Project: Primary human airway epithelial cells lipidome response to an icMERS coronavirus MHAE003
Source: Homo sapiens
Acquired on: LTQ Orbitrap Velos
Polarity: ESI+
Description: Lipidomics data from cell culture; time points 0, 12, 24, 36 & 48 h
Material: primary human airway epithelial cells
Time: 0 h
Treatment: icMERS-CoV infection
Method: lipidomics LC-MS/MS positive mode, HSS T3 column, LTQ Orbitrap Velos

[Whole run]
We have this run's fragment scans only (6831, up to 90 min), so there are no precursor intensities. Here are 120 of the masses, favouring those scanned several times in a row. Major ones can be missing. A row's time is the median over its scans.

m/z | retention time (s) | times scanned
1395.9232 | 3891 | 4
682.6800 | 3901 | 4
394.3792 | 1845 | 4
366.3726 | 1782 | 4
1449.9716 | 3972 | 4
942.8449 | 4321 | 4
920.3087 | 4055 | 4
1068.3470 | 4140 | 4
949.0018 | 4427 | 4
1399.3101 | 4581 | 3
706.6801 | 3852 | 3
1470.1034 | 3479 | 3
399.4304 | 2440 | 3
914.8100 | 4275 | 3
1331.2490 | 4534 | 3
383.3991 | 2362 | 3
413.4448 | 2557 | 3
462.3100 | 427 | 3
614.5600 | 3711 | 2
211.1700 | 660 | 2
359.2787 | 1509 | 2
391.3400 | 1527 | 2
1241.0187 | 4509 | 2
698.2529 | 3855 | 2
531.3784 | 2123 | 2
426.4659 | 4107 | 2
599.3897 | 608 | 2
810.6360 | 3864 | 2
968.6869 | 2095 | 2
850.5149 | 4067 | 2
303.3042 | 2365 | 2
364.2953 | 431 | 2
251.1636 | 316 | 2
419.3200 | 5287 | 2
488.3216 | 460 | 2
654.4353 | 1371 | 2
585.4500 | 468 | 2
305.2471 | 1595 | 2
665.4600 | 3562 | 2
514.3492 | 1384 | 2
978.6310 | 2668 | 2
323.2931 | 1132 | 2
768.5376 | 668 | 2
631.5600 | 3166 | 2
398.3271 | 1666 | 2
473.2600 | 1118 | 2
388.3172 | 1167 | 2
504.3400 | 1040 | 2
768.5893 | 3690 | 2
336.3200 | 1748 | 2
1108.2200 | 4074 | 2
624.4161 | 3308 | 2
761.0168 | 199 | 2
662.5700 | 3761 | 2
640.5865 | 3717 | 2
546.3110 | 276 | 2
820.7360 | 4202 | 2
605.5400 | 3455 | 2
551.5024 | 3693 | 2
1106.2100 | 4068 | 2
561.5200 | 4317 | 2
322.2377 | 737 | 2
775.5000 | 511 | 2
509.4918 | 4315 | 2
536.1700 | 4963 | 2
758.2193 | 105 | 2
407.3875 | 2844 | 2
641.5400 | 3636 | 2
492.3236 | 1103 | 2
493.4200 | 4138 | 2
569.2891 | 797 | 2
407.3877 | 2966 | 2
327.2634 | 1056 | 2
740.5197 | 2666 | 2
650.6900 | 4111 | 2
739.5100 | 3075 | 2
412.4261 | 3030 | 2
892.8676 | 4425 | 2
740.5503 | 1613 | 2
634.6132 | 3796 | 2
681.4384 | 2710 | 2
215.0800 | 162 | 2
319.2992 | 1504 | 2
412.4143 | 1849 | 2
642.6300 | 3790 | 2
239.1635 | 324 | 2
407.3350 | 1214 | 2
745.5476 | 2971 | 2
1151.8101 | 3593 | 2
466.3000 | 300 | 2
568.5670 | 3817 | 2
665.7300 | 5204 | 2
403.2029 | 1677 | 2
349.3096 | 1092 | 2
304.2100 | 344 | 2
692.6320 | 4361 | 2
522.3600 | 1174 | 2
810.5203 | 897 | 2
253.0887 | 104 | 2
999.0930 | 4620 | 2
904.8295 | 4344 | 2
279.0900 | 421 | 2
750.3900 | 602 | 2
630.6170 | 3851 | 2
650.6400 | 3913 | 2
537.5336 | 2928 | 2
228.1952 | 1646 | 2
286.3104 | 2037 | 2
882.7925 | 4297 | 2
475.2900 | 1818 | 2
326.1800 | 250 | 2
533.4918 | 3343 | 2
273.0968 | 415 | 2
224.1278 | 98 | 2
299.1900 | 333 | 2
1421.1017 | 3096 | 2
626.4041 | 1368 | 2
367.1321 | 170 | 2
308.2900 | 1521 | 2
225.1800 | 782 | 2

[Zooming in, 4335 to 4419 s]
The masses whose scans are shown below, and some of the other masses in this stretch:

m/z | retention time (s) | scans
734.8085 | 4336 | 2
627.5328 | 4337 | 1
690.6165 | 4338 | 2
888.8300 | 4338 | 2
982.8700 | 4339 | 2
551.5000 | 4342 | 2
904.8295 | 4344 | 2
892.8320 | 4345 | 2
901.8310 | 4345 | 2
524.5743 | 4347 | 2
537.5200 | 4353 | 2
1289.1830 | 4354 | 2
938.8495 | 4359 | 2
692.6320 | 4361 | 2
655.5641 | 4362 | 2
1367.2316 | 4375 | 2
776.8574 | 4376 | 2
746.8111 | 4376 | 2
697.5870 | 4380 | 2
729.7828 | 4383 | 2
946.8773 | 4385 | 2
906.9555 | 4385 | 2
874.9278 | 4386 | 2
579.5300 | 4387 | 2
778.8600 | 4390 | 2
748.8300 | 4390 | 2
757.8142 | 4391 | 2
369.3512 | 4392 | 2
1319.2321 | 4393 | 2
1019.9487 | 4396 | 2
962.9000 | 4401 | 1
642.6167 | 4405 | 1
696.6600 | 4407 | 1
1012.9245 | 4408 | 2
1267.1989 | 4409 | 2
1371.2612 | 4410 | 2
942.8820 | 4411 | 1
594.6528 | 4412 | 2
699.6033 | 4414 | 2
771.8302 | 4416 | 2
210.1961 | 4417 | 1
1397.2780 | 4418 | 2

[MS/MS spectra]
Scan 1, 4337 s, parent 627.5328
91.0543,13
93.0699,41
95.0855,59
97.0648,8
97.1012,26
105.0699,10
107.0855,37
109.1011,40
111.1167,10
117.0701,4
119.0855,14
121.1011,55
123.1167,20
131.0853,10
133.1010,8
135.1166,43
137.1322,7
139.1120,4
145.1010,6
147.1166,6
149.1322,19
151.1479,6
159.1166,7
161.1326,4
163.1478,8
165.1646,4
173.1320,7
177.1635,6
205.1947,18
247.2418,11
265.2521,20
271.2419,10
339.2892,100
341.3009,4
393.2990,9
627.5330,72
Ion C41H71O4+, likely [M+H-H2O]+ of C41H72O5; structure open. (p = 0.95). Class: Glycerolipids.
Annotated peaks: 627.5330 C41H71O4+ (precursor); 393.2990 C24H41O4+; 339.2892 C21H39O3+; 271.2419 C20H31+; 265.2521 C18H33O+; 247.2418 C18H31+; 205.1947 C15H25+; 177.1635 C13H21+; 173.1320 C13H17+; 165.1646 C12H21+; 163.1478 C12H19+; 159.1166 C12H15+; 151.1479 C11H19+; 149.1322 C11H17+; 147.1166 C11H15+; 145.1010 C11H13+; 137.1322 C10H17+; 135.1166 C10H15+; 133.1010 C10H13+; 131.0853 C10H11+; 123.1167 C9H15+; 121.1011 C9H13+; 119.0855 C9H11+; 117.0701 C9H9+; 111.1167 C8H15+; 109.1011 C8H13+; 107.0855 C8H11+; 105.0699 C8H9+; 97.1012 C7H13+; 97.0648 C6H9O+; 95.0855 C7H11+; 93.0699 C7H9+; 91.0543 C7H7+

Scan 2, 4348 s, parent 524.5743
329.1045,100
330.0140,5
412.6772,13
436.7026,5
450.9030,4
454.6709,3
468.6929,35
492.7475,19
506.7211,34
Likely inorganic or metal-containing ion. (p = 0.65)

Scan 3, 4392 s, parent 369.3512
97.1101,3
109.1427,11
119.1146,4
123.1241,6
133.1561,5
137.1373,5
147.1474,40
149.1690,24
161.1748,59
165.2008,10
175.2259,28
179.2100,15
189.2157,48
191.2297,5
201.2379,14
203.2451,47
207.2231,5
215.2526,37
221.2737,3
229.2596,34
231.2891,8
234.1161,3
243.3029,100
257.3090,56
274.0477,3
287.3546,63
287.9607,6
Ion formula C27H45+; adduct and structure open. A better scan would help confirm this. Some main peaks are unassigned, so the spectrum may be mixed.

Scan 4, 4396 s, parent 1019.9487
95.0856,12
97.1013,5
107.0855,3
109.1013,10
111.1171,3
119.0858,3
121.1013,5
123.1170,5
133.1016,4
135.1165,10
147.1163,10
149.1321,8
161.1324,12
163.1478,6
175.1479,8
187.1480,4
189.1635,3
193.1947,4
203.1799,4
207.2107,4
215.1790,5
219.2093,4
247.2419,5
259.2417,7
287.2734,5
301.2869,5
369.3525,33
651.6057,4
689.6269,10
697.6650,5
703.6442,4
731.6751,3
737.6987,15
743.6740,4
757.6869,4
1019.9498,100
Tentative composition C72H123O2+. A better scan would help confirm this. (p = 0.73).
Chance of each structure for C72H122O2 [M+H]+: 0.27 CC(C)CCCC(C)C1CCC2C3CC=C4CC(CCCCCCCCC=CCCCCCCCC(=O)OC5CCC6(C)C(=CCC7C6CCC6(C)C(C(C)CCCC(C)C)CCC76)C5)CCC4(C)C3CCC12C; 0.73 other
Annotated peaks: 1019.9498 C72H123O2+ (precursor); 757.6869 C53H89O2+; 737.6987 C54H89+; 697.6650 C51H85+; 651.6057 C45H79O2+; 369.3525 C27H45+; 287.2734 C21H35+; 259.2417 C19H31+; 247.2419 C18H31+; 215.1790 C16H23+; 207.2107 C15H27+; 203.1799 C15H23+; 193.1947 C14H25+; 189.1635 C14H21+; 187.1480 C14H19+; 175.1479 C13H19+; 163.1478 C12H19+; 161.1324 C12H17+; 149.1321 C11H17+; 147.1163 C11H15+; 135.1165 C10H15+; 133.1016 C10H13+; 123.1170 C9H15+; 121.1013 C9H13+; 119.0858 C9H11+; 111.1171 C8H15+; 109.1013 C8H13+; 107.0855 C8H11+; 97.1013 C7H13+; 95.0856 C7H11+

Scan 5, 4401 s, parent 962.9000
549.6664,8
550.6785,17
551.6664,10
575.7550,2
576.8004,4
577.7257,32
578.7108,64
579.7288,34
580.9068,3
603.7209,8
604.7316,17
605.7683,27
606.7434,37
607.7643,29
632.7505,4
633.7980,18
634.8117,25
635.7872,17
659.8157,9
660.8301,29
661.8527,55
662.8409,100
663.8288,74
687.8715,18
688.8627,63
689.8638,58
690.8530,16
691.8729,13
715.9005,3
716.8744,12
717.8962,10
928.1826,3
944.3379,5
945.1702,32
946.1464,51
Tentative composition C61H118NO6+. What was isolated is the M+2 isotope of that ion.

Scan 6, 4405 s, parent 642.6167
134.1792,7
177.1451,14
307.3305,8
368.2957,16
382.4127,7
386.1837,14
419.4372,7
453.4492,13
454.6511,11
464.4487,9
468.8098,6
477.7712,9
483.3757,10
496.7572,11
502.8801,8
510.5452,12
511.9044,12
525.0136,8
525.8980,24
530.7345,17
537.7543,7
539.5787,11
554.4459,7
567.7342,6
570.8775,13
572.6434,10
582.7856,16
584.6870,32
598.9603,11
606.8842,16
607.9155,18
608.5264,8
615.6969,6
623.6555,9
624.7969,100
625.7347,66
Tentative composition C43H80NO2+.

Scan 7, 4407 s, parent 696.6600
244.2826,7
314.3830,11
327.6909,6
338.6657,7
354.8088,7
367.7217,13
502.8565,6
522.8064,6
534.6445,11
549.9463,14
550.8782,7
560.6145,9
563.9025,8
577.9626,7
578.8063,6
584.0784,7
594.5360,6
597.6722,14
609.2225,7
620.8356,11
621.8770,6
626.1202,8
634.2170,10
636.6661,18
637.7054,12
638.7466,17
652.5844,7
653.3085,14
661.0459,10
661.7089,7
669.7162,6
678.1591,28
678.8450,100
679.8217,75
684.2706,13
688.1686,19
Likely inorganic or metal-containing ion. (p = 0.65)

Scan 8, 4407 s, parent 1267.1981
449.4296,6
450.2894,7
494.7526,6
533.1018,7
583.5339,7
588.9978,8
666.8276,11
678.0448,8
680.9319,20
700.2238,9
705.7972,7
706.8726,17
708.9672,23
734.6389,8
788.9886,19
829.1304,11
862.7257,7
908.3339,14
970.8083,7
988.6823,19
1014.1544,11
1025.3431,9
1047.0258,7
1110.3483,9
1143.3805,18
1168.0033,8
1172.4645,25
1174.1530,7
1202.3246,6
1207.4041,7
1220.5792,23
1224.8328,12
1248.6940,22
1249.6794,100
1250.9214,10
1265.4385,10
Tentative composition C86H156NO4+. Another ion of the same compound would help confirm this. Some main peaks are unassigned, so the spectrum may be mixed.

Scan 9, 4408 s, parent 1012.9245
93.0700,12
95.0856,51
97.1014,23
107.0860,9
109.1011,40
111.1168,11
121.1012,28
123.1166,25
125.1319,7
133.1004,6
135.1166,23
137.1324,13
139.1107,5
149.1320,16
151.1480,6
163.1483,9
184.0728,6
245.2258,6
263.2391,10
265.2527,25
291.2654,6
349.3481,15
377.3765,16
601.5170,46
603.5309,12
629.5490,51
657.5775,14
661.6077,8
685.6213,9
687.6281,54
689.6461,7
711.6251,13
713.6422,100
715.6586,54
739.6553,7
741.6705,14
triacylglycerol; TG 62:4; C65H118O6; [M+NH4]+.
Annotated peaks: 715.6586 C47H87O4+; 713.6422 C47H85O4+; 711.6251 C47H83O4+; 689.6461 C45H85O4+; 687.6281 C45H83O4+; 629.5490 C41H73O4+; 601.5170 C39H69O4+; 377.3765 C26H49O+; 349.3481 C24H45O+; 265.2527 C18H33O+; 245.2258 C18H29+; 163.1483 C12H19+; 151.1480 C11H19+; 149.1320 C11H17+; 139.1107 C9H15O+; 137.1324 C10H17+; 135.1166 C10H15+; 133.1004 C10H13+; 125.1319 C9H17+; 123.1166 C9H15+; 121.1012 C9H13+; 111.1168 C8H15+; 109.1011 C8H13+; 107.0860 C8H11+; 97.1014 C7H13+; 95.0856 C7H11+; 93.0700 C7H9+

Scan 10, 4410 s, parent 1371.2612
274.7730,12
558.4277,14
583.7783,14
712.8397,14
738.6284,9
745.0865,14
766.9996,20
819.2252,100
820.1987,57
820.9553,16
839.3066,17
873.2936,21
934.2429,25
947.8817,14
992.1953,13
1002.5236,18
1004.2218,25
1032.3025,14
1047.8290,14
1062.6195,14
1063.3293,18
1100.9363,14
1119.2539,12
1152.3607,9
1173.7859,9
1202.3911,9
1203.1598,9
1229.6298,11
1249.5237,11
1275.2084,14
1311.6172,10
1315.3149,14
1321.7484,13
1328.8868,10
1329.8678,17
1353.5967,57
Ion formula C94H164NO4+; adduct and structure open. Another ion of the same compound would help confirm this. Some main peaks are unassigned, so the spectrum may be mixed.

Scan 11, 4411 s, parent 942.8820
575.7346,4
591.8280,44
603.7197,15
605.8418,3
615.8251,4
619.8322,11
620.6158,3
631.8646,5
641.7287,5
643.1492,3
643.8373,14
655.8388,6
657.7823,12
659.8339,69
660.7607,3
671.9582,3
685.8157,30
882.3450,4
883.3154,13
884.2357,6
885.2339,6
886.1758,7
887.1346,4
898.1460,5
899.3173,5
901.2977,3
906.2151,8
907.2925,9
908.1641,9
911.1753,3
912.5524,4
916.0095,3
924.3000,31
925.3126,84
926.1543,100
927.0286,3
Tentative composition C61H116NO5+. A better scan would help confirm this.

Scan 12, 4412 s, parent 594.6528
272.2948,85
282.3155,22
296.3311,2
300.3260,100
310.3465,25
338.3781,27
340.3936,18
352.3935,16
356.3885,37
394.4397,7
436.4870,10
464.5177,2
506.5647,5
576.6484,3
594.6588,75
Ion formula C40H84NO+; adduct and structure open. (p = 0.97). Class: Organonitrogen compounds.
Annotated peaks: 594.6588 C40H84NO+ (precursor); 506.5647 C35H72N+ loss of C5H12O; 436.4870 C30H62N+; 394.4397 C27H56N+; 356.3885 C23H50NO+; 352.3935 C24H50N+; 340.3936 C23H50N+; 338.3781 C23H48N+; 310.3465 C21H44N+; 300.3260 C19H42NO+; 282.3155 C19H40N+; 272.2948 C17H38NO+

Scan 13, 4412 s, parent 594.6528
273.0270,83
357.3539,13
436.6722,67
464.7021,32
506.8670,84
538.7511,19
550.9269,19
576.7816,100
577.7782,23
Ion formula C40H84NO+; adduct and structure open. A better scan would help confirm this.

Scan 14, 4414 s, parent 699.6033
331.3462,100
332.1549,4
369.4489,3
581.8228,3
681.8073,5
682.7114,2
Ion formula C47H80NaO2+; adduct and structure open. A better scan would help confirm this. Some main peaks are unassigned, so the spectrum may be mixed.

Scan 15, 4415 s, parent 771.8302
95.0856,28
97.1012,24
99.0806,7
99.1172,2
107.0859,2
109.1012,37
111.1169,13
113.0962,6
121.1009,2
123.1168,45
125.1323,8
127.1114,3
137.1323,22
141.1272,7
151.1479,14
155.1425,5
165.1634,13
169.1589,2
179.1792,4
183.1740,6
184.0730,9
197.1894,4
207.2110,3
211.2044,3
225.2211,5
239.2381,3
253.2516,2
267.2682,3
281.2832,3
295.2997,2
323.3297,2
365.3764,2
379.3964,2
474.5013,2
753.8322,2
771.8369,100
Small ions: 169.1589 C11H21O+, 165.1634 C12H21+, 151.1479 C11H19+, 137.1323 C10H17+, 125.1323 C9H17+, 123.1168 C9H15+, 113.0962 C7H13O+, 111.1169 C8H15+, 109.1012 C8H13+, 99.0806 C6H11O+, 97.1012 C7H13+, 95.0856 C7H11+.

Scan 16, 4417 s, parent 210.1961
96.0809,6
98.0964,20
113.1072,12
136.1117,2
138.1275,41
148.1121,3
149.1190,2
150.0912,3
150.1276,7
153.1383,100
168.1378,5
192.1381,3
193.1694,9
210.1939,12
Ion C12H24N3+, likely [M+H]+ of C12H23N3; structure open. (p = 0.85).
Annotated peaks: 193.1694 C12H21N2+ loss of NH3; 153.1383 C9H17N2+ loss of C3H7N; 150.1276 C10H16N+ loss of C2H8N2; 138.1275 C9H16N+ loss of C3H8N2; 113.1072 C6H13N2+ loss of C6H11N; 98.0964 C6H12N+; 96.0809 C6H10N+

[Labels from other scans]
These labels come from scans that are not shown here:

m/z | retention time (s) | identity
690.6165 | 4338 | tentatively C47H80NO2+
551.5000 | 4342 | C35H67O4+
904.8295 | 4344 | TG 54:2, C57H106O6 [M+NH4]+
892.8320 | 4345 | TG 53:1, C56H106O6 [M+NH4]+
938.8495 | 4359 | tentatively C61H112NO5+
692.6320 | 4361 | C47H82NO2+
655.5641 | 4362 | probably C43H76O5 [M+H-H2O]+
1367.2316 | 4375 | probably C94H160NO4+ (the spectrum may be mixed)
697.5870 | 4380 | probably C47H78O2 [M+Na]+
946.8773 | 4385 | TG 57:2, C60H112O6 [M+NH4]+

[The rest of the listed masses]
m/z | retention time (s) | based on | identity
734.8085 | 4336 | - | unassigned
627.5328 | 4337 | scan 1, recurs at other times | probably C41H72O5 [M+H-H2O]+ (perhaps background, or a peak's tail)
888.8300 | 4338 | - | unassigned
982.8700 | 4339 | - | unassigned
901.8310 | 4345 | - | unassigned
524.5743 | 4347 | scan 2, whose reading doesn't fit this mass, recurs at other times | unassigned (perhaps background, or a peak's tail)
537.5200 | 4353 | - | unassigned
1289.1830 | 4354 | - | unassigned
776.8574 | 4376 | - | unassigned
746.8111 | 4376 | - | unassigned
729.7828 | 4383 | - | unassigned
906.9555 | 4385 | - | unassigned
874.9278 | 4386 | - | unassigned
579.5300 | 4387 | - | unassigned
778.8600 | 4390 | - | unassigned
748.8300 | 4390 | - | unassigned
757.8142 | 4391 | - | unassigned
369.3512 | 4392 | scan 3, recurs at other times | probably C27H45+ (the spectrum may be mixed) (perhaps background, or a peak's tail)
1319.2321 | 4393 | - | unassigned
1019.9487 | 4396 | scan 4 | tentatively C72H123O2+
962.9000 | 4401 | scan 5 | perhaps an isotope peak of C61H118NO6+
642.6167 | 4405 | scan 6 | tentatively C43H80NO2+
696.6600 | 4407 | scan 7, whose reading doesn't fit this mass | unassigned
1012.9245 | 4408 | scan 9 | TG 62:4, C65H118O6 [M+NH4]+
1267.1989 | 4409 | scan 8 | tentatively C86H156NO4+ (the spectrum may be mixed)
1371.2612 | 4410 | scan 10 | probably C94H164NO4+ (the spectrum may be mixed)
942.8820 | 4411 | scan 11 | tentatively C61H116NO5+
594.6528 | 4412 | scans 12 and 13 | C40H84NO+
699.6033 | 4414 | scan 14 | probably C47H80NaO2+ (the spectrum may be mixed)
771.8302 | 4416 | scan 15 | unassigned
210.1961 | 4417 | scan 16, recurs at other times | probably C12H23N3 [M+H]+ (perhaps background, or a peak's tail)
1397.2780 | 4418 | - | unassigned